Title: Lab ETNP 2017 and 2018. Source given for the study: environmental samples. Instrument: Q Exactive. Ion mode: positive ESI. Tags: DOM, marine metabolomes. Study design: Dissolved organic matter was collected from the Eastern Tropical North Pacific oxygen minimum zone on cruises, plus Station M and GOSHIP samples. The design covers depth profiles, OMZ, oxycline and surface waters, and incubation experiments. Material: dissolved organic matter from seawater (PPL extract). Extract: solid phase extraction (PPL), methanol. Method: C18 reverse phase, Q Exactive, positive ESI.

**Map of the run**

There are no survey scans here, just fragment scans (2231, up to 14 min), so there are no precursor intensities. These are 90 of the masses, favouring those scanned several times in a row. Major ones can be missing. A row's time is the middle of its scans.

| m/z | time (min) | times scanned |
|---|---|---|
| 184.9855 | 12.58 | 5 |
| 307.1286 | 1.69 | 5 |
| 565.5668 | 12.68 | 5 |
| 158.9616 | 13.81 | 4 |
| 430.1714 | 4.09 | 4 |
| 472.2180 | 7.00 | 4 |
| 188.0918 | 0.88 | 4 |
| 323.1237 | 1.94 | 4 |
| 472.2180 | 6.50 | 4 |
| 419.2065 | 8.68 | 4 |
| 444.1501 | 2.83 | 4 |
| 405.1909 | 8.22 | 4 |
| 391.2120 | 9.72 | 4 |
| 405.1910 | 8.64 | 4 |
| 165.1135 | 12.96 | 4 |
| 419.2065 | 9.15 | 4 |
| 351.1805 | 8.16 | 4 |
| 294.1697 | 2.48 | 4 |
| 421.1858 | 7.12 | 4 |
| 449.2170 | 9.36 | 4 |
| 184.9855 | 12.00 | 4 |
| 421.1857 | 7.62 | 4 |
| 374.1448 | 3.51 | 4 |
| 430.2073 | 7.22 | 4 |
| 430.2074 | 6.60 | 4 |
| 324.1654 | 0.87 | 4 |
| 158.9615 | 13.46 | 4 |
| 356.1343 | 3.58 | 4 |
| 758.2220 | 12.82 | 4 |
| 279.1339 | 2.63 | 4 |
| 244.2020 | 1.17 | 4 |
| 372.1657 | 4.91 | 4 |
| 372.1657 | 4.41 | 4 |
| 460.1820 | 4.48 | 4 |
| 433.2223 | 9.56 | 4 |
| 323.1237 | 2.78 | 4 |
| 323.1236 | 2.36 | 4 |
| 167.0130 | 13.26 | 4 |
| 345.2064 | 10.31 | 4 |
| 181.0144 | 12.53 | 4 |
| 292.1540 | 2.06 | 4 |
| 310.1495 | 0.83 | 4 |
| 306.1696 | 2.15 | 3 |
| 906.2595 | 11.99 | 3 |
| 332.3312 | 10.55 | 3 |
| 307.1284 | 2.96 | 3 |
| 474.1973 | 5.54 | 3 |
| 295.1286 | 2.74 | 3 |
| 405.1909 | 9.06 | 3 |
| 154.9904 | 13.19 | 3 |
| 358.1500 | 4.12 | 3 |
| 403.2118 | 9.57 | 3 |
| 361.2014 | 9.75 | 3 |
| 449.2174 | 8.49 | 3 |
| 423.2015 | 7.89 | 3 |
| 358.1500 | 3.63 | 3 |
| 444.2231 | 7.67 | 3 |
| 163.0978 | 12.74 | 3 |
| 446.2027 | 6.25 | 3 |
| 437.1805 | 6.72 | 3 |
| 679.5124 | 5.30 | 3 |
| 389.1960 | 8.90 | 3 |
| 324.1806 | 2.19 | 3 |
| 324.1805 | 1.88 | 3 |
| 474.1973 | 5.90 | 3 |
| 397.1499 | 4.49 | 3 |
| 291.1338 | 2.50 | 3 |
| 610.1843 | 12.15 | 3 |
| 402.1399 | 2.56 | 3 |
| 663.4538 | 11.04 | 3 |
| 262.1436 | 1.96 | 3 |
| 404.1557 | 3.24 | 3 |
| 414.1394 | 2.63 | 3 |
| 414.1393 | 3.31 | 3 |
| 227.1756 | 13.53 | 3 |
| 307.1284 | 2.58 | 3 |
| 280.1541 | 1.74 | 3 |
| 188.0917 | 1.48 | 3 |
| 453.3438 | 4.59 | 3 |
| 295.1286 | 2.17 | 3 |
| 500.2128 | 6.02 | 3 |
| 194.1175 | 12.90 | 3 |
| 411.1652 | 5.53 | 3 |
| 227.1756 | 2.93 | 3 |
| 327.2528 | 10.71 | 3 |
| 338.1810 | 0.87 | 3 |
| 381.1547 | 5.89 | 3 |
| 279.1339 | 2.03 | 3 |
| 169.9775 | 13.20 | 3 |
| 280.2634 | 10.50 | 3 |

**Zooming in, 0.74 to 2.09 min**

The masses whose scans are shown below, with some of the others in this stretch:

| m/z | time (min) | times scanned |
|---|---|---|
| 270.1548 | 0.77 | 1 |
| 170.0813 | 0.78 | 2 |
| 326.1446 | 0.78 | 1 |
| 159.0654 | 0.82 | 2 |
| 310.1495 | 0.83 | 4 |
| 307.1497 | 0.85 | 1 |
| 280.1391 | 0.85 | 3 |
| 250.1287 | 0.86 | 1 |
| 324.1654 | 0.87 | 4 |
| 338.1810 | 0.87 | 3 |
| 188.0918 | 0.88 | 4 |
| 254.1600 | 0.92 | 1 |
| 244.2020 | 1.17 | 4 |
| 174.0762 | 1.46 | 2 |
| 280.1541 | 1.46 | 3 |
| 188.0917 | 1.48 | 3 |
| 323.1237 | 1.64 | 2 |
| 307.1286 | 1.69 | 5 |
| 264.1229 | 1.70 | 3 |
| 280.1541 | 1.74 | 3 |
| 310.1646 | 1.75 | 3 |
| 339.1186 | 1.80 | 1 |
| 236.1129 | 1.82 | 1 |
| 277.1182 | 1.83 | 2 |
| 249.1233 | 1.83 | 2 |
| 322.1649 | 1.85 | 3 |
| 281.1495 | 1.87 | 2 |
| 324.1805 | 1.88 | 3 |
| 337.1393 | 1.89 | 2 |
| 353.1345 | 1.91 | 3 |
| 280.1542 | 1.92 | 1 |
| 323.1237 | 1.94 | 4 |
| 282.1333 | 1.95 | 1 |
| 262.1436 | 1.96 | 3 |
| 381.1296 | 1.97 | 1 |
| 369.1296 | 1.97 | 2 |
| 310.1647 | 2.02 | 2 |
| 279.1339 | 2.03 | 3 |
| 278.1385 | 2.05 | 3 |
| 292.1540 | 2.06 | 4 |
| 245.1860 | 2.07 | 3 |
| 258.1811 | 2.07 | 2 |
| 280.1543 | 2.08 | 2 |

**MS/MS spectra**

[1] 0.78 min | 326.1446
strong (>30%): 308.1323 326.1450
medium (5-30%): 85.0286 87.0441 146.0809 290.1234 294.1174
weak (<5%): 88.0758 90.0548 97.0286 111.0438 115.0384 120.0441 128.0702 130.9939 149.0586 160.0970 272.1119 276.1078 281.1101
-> Ion C12H24NO9+, likely [M+H]+ of C12H23NO9; structure open.
Peak formulas, by exact mass: 326.1450 precursor; 294.1174 C11H20NO8+ (loss of CH4O); 290.1234 C12H20NO7+ (loss of 2 H2O); 276.1078 C11H18NO7+; 272.1119 C12H18NO6+ (loss of 3 H2O); 160.0970 C7H14NO3+ (loss of C5H10O6); 146.0809 C6H12NO3+ (loss of C6H12O6); 128.0702 C6H10NO2+ (loss of C6H14O7); 120.0441 C7H6NO+; 115.0384 C5H7O3+; 111.0438 C6H7O2+; 97.0286 C5H5O2+; 90.0548 C3H8NO2+; 88.0758 C4H10NO+; 87.0441 C4H7O2+; 85.0286 C4H5O2+

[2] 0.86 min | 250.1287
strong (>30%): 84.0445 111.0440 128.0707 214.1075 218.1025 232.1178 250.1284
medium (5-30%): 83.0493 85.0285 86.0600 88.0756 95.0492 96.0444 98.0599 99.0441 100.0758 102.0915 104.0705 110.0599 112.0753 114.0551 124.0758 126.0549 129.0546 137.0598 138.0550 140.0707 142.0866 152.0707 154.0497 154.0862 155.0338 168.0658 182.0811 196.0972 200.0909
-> Composition C10H20NO6+; not identified further.
Peak formulas, by exact mass: 250.1284 precursor; 232.1178 C10H18NO5+ (loss of H2O); 218.1025 C9H16NO5+ (loss of CH4O); 214.1075 C10H16NO4+ (loss of 2 H2O); 200.0909 C9H14NO4+; 196.0972 C10H14NO3+ (loss of 3 H2O); 182.0811 C9H12NO3+; 168.0658 C8H10NO3+; 155.0338 C7H7O4+; 154.0862 C8H12NO2+; 154.0497 C7H8NO3+; 152.0707 C8H10NO2+; 142.0866 C7H12NO2+ (loss of C3H8O4); 140.0707 C7H10NO2+; 138.0550 C7H8NO2+; 137.0598 C8H9O2+; 129.0546 C6H9O3+ (loss of C4H11NO3); 128.0707 C6H10NO2+ (loss of C4H10O4); 126.0549 C6H8NO2+; 124.0758 C7H10NO+; 114.0551 C5H8NO2+ (loss of C5H12O4); 112.0753 C6H10NO+ (loss of C4H10O5); 111.0440 C6H7O2+; 110.0599 C6H8NO+; 104.0705 C4H10NO2+ (loss of C6H10O4); 102.0915 C5H12NO+ (loss of C5H8O5); 100.0758 C5H10NO+ (loss of C5H10O5); 99.0441 C5H7O2+ (loss of C5H13NO4); 98.0599 C5H8NO+ (loss of C5H12O5); 96.0444 C5H6NO+; 95.0492 C6H7O+; 88.0756 C4H10NO+ (loss of C6H10O5); 86.0600 C4H8NO+ (loss of C6H12O5); 85.0285 C4H5O2+ (loss of C6H15NO4); 84.0445 C4H6NO+ (loss of C6H14O5); 83.0493 C5H7O+ (loss of C5H13NO5)

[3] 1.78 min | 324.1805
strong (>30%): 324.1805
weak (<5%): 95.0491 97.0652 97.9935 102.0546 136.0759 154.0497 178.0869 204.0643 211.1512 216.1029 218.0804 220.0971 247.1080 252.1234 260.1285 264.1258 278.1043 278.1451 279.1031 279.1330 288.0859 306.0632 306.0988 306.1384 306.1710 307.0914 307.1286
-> Best ion formula, uncertain: C17H26NO5+. This scan alone may not settle the call.

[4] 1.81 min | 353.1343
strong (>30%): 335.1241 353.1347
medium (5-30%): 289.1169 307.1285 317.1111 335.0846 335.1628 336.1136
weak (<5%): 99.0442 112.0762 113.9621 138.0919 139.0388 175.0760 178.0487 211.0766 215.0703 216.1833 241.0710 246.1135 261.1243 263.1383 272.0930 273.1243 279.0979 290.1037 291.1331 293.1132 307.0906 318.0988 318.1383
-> Best ion formula, uncertain: C16H21N2O7+.
Peak formulas, by exact mass: 353.1347 precursor; 335.1241 C16H19N2O6+ (loss of H2O); 318.0988 C16H16NO6+ (loss of H2O + NH3); 307.1285 C15H19N2O5+ (loss of CH2O2); 293.1132 C14H17N2O5+ (loss of C2H4O2); 291.1331 C15H19N2O4+ (loss of CH2O3); 290.1037 C15H16NO5+ (loss of CH5NO2); 289.1169 C15H17N2O4+ (loss of CH2O2 + H2O); 279.0979 C13H15N2O5+ (loss of C3H6O2); 273.1243 C15H17N2O3+ (loss of CH4O4); 272.0930 C15H14NO4+; 263.1383 C14H19N2O3+ (loss of C2H2O4); 261.1243 C14H17N2O3+ (loss of C2H4O4); 246.1135 C14H16NO3+ (loss of C2H5NO4); 241.0710 C11H13O6+ (loss of C5H8N2O); 215.0703 C13H11O3+ (loss of C3H10N2O4); 175.0760 C11H11O2+ (loss of C5H10N2O5); 139.0388 C7H7O3+; 138.0919 C8H12NO+; 112.0762 C6H10NO+; 99.0442 C5H7O2+

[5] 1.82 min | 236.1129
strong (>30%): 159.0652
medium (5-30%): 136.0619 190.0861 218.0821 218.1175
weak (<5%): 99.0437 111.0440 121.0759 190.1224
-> [M+NH4]+ of C9H14O6, probably triacetin, CC(=O)OCC(COC(C)=O)OC(C)=O.
Possible structures for C9H14O6 [M+NH4]+ (probability): triacetin, CC(=O)OCC(COC(C)=O)OC(C)=O: 0.80; 1,1-diacetyloxypropan-2-yl acetate, CC(=O)OC(C)C(OC(C)=O)OC(C)=O: 0.04; something else: 0.16
Peak formulas, by exact mass: 159.0652 C7H11O4+ (loss of C2H7NO2)

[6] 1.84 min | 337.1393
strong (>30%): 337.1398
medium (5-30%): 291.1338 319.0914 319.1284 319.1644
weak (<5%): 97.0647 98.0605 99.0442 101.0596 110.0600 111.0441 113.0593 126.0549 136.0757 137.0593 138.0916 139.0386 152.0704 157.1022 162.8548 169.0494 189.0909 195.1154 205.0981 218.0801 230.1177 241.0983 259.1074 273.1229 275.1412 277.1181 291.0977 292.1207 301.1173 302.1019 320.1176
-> Ion C16H21N2O6+, likely [M+H]+ of C16H20N2O6; structure open.
Peak formulas, by exact mass: 337.1398 precursor; 319.1284 C16H19N2O5+ (loss of H2O); 302.1019 C16H16NO5+ (loss of H2O + NH3); 301.1173 C16H17N2O4+ (loss of 2 H2O); 291.1338 C15H19N2O4+ (loss of CH2O2); 291.0977 C14H15N2O5+ (loss of C2H6O); 277.1181 C14H17N2O4+ (loss of C2H4O2); 273.1229 C15H17N2O3+ (loss of CH2O2 + H2O); 259.1074 C14H15N2O3+ (loss of C2H6O3); 241.0983 C14H13N2O2+; 230.1177 C14H16NO2+ (loss of C2H5NO4); 218.0801 C12H12NO3+ (loss of C4H9NO3); 205.0981 C11H13N2O2+ (loss of C5H8O4); 189.0909 C12H13O2+ (loss of C4H8N2O4); 169.0494 C8H9O4+ (loss of C8H12N2O2); 152.0704 C8H10NO2+ (loss of C8H11NO4); 139.0386 C7H7O3+ (loss of C9H14N2O3); 138.0916 C8H12NO+ (loss of C8H9NO5); 137.0593 C8H9O2+; 136.0757 C8H10NO+; 126.0549 C6H8NO2+; 113.0593 C6H9O2+; 111.0441 C6H7O2+; 110.0600 C6H8NO+; 101.0596 C5H9O2+; 99.0442 C5H7O2+; 98.0605 C5H8NO+; 97.0647 C6H9O+

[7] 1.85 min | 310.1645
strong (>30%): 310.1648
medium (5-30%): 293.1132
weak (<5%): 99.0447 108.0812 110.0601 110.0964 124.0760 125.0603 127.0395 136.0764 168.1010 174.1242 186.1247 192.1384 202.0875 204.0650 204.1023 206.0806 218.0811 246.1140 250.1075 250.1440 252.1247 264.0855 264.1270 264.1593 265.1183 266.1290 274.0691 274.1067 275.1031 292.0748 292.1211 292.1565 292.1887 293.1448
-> Best ion formula, uncertain: C16H24NO5+. Another ion of the same compound would help confirm this.

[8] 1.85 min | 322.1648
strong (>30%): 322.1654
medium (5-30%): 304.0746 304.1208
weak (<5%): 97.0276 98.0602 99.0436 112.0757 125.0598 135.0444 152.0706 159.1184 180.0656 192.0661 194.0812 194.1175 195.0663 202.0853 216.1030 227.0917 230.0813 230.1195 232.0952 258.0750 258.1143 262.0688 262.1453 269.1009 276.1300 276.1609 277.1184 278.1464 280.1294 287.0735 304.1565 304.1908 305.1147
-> Best ion formula, uncertain: C17H24NO5+.

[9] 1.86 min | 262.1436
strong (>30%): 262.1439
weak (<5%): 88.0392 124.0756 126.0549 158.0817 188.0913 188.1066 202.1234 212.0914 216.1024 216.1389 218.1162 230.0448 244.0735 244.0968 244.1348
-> Composition C15H20NO3+; not identified further.

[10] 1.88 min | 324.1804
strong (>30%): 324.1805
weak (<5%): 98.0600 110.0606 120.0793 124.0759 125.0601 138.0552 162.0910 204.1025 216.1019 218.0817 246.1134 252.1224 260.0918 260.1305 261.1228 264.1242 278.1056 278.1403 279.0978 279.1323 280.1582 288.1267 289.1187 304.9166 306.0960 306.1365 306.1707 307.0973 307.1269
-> Best ion formula, uncertain: C17H26NO5+. This scan alone may not settle the call.

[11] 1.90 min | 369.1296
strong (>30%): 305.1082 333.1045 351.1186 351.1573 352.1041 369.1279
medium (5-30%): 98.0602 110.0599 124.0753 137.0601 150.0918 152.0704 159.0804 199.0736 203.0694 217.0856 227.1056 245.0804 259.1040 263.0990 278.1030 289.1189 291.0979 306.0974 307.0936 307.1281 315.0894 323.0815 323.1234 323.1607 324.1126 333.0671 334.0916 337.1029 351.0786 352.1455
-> Ion C16H21N2O8+, likely [M+H]+ of C16H20N2O8; structure open. This scan alone may not settle the call.
Peak formulas, by exact mass: 369.1279 precursor; 352.1041 C16H18NO8+ (loss of NH3); 351.1186 C16H19N2O7+ (loss of H2O); 337.1029 C15H17N2O7+ (loss of CH4O); 334.0916 C16H16NO7+ (loss of H2O + NH3); 323.1234 C15H19N2O6+ (loss of CH2O2); 307.1281 C15H19N2O5+ (loss of CH2O3); 307.0936 C14H15N2O6+ (loss of C2H6O2); 306.0974 C15H16NO6+ (loss of CH5NO2); 291.0979 C14H15N2O5+ (loss of C2H6O3); 289.1189 C15H17N2O4+ (loss of CH4O4); 278.1030 C14H16NO5+ (loss of C2H5NO3); 245.0804 C14H13O4+ (loss of C2H8N2O4); 227.1056 C15H15O2+ (loss of CH6N2O6); 217.0856 C13H13O3+ (loss of C3H8N2O5); 203.0694 C12H11O3+ (loss of C4H10N2O5); 159.0804 C11H11O+; 152.0704 C8H10NO2+; 150.0918 C9H12NO+; 137.0601 C8H9O2+; 124.0753 C7H10NO+; 110.0599 C6H8NO+; 98.0602 C5H8NO+

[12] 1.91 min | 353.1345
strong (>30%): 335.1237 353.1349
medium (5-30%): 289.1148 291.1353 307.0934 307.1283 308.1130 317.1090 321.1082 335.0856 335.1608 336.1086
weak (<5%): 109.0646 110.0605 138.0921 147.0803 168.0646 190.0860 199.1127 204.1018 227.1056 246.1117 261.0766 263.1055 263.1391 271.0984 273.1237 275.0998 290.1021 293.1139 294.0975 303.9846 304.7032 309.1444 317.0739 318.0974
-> Best ion formula, uncertain: C16H21N2O7+.
Peak formulas, by exact mass: 353.1349 precursor; 336.1086 C16H18NO7+ (loss of NH3); 335.1237 C16H19N2O6+ (loss of H2O); 321.1082 C15H17N2O6+ (loss of CH4O); 318.0974 C16H16NO6+ (loss of H2O + NH3); 309.1444 C15H21N2O5+ (loss of CO2); 308.1130 C15H18NO6+ (loss of CH3NO); 307.1283 C15H19N2O5+ (loss of CH2O2); 307.0934 C14H15N2O6+ (loss of C2H6O); 294.0975 C14H16NO6+ (loss of C2H5NO); 293.1139 C14H17N2O5+ (loss of C2H4O2); 291.1353 C15H19N2O4+ (loss of CH2O3); 290.1021 C15H16NO5+ (loss of CH5NO2); 289.1148 C12H19NO7+•; 273.1237 C15H17N2O3+ (loss of CH4O4); 263.1391 C14H19N2O3+ (loss of C2H2O4); 261.0766 C14H13O5+ (loss of C2H8N2O2); 246.1117 C14H16NO3+ (loss of C2H5NO4); 227.1056 C15H15O2+ (loss of CH6N2O5); 204.1018 C12H14NO2+ (loss of C4H7NO5); 199.1127 C14H15O+ (loss of C2H6N2O6); 190.0860 C11H12NO2+ (loss of C5H9NO5); 168.0646 C8H10NO3+ (loss of C8H11NO4); 147.0803 C10H11O+; 138.0921 C8H12NO+; 110.0605 C6H8NO+; 109.0646 C7H9O+

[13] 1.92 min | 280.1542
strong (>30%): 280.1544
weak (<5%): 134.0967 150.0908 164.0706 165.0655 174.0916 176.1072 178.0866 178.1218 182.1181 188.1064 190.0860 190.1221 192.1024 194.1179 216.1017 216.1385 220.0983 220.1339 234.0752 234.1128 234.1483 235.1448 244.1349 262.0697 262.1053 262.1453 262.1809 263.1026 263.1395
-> Best ion formula, uncertain: C15H22NO4+.
Peak formulas, by exact mass: 280.1544 precursor; 234.1483 C14H20NO2+ (loss of CH2O2); 234.1128 C13H16NO3+ (loss of C2H6O); 220.1339 C13H18NO2+ (loss of C2H4O2); 216.1385 C14H18NO+ (loss of CH2O2 + H2O); 216.1017 C13H14NO2+; 194.1179 C11H16NO2+ (loss of C4H6O2); 192.1024 C11H14NO2+ (loss of C4H8O2); 190.1221 C12H16NO+ (loss of C3H6O3); 190.0860 C11H12NO2+ (loss of C4H10O2); 188.1064 C12H14NO+ (loss of C3H8O3); 182.1181 C10H16NO2+ (loss of C5H6O2); 178.1218 C11H16NO+ (loss of C4H6O3); 178.0866 C10H12NO2+ (loss of C5H10O2); 176.1072 C11H14NO+ (loss of C4H8O3); 174.0916 C11H12NO+ (loss of C4H10O3); 164.0706 C9H10NO2+ (loss of C6H12O2); 150.0908 C9H12NO+ (loss of C6H10O3); 134.0967 C9H12N+ (loss of C6H10O4)

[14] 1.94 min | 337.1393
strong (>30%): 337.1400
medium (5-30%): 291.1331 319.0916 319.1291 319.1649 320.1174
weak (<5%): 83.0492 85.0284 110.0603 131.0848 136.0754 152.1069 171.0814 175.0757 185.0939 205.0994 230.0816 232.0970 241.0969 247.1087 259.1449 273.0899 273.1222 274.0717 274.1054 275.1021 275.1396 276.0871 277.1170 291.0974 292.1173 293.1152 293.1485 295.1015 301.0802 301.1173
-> Best ion formula, uncertain: C16H21N2O6+. This scan alone may not settle the call.
Peak formulas, by exact mass: 337.1400 precursor; 319.1291 C16H19N2O5+ (loss of H2O); 301.1173 C16H17N2O4+ (loss of 2 H2O); 293.1485 C15H21N2O4+ (loss of CO2); 292.1173 C15H18NO5+ (loss of CH3NO); 291.1331 C15H19N2O4+ (loss of CH2O2); 291.0974 C14H15N2O5+ (loss of C2H6O); 277.1170 C14H17N2O4+ (loss of C2H4O2); 276.0871 C14H14NO5+ (loss of C2H7NO); 275.1396 C15H19N2O3+ (loss of CH2O3); 275.1021 C14H15N2O4+ (loss of C2H6O2); 274.0717 C14H12NO5+; 273.1222 C15H17N2O3+ (loss of CH2O2 + H2O); 259.1449 C15H19N2O2+ (loss of CH2O4); 247.1087 C13H15N2O3+ (loss of C3H6O3); 241.0969 C14H13N2O2+; 232.0970 C13H14NO3+ (loss of C3H7NO3); 230.0816 C13H12NO3+ (loss of C3H9NO3); 175.0757 C11H11O2+ (loss of C5H10N2O4); 171.0814 C12H11O+ (loss of C4H10N2O5); 152.1069 C9H14NO+ (loss of C7H7NO5); 136.0754 C8H10NO+; 131.0848 C10H11+; 110.0603 C6H8NO+; 85.0284 C4H5O2+; 83.0492 C5H7O+

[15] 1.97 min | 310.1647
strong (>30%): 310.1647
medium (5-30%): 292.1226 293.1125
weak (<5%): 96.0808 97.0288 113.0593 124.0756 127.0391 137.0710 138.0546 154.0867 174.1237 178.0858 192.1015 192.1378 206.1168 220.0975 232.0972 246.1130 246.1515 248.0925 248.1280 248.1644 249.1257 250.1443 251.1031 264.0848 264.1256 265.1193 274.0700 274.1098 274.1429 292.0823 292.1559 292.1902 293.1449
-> Best ion formula, uncertain: C16H24NO5+. Another ion of the same compound would help confirm this.

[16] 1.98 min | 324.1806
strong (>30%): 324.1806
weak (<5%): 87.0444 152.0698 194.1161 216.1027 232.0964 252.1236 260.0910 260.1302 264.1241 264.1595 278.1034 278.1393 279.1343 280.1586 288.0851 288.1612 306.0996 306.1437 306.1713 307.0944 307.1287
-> Best ion formula, uncertain: C17H26NO5+. This scan alone may not settle the call.

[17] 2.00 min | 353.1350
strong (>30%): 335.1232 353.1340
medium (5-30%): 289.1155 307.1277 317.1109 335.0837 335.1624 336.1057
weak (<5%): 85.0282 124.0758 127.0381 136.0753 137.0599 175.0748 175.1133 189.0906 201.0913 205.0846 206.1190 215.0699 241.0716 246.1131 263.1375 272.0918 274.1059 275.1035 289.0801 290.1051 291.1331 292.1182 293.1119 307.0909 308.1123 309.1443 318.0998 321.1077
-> Best ion formula, uncertain: C16H21N2O7+.
Peak formulas, by exact mass: 353.1340 precursor; 335.1232 C16H19N2O6+ (loss of H2O); 321.1077 C15H17N2O6+ (loss of CH4O); 309.1443 C15H21N2O5+ (loss of CO2); 308.1123 C15H18NO6+ (loss of CH3NO); 307.1277 C15H19N2O5+ (loss of CH2O2); 307.0909 C14H15N2O6+ (loss of C2H6O); 293.1119 C14H17N2O5+ (loss of C2H4O2); 292.1182 C15H18NO5+ (loss of CH3NO2); 291.1331 C15H19N2O4+ (loss of CH2O3); 289.1155 C12H19NO7+•; 275.1035 C14H15N2O4+ (loss of C2H6O3); 272.0918 C15H14NO4+; 246.1131 C14H16NO3+ (loss of C2H5NO4); 241.0716 C11H13O6+ (loss of C5H8N2O); 215.0699 C13H11O3+ (loss of C3H10N2O4); 201.0913 C13H13O2+ (loss of C3H8N2O5); 189.0906 C12H13O2+ (loss of C4H8N2O5); 175.0748 C11H11O2+ (loss of C5H10N2O5); 137.0599 C8H9O2+; 136.0753 C8H10NO+; 127.0381 C6H7O3+; 124.0758 C7H10NO+; 85.0282 C4H5O2+

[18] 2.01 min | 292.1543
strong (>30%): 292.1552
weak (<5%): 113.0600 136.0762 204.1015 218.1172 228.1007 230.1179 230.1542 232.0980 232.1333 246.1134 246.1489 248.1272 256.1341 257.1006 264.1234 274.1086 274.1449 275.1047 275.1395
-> Composition C16H22NO4+; not identified further.
Peak formulas, by exact mass: 292.1552 precursor; 274.1449 C16H20NO3+ (loss of H2O); 264.1234 C14H18NO4+ (loss of C2H4); 256.1341 C16H18NO2+ (loss of 2 H2O); 248.1272 C14H18NO3+ (loss of C2H4O); 246.1489 C15H20NO2+ (loss of CH2O2); 246.1134 C14H16NO3+ (loss of C2H6O); 232.1333 C14H18NO2+ (loss of C2H4O2); 232.0980 C13H14NO3+ (loss of C3H8O); 230.1542 C15H20NO+ (loss of CH2O3); 230.1179 C14H16NO2+ (loss of C2H6O2); 228.1007 C14H14NO2+; 218.1172 C13H16NO2+ (loss of C3H6O2); 204.1015 C12H14NO2+ (loss of C4H8O2); 136.0762 C8H10NO+ (loss of C8H12O3); 113.0600 C6H9O2+ (loss of C10H13NO2)

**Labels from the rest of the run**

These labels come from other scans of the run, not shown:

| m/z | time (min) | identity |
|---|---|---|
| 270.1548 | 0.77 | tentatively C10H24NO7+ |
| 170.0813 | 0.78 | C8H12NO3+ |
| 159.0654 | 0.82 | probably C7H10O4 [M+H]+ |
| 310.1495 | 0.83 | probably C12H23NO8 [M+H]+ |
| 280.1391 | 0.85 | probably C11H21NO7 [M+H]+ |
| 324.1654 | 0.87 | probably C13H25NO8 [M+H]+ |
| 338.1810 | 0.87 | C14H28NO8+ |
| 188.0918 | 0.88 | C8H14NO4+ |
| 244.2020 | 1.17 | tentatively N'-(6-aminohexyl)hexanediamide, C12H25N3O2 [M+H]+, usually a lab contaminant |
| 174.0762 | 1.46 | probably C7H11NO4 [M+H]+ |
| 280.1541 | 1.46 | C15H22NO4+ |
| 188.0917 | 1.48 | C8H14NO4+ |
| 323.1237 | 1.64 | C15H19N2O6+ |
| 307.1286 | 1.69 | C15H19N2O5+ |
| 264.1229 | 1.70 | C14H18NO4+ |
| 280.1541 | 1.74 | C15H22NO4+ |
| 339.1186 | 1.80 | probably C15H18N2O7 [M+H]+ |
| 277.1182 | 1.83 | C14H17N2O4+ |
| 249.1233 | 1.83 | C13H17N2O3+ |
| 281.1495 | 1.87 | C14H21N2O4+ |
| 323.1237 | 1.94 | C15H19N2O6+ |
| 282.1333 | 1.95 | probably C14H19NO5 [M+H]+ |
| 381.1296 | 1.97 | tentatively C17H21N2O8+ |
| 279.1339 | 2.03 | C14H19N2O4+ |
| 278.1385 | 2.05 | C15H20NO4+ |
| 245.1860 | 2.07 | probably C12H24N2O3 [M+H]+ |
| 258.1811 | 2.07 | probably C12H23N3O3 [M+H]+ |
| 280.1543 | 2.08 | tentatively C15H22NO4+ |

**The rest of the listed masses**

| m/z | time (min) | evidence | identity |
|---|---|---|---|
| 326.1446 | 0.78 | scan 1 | probably C12H23NO9 [M+H]+ |
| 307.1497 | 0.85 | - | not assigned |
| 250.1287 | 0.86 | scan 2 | C10H20NO6+ |
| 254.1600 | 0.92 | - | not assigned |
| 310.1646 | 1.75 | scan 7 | tentatively C16H24NO5+ |
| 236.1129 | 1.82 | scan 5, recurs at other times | likely triacetin, C9H14O6 [M+NH4]+ (perhaps background, or a peak's tail) |
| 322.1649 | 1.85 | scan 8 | tentatively C17H24NO5+ |
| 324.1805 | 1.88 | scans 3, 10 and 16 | tentatively C17H26NO5+ |
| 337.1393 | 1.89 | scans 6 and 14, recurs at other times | probably C16H20N2O6 [M+H]+ (perhaps background, or a peak's tail) |
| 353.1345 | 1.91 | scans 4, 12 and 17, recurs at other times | tentatively C16H21N2O7+ (perhaps background, or a peak's tail) |
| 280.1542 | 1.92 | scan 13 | tentatively C15H22NO4+ |
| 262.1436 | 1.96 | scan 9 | probably C15H20NO3+ |
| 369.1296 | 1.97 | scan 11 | probably C16H20N2O8 [M+H]+ |
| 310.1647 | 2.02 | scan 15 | tentatively C16H24NO5+ |
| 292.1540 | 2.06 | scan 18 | C16H22NO4+ |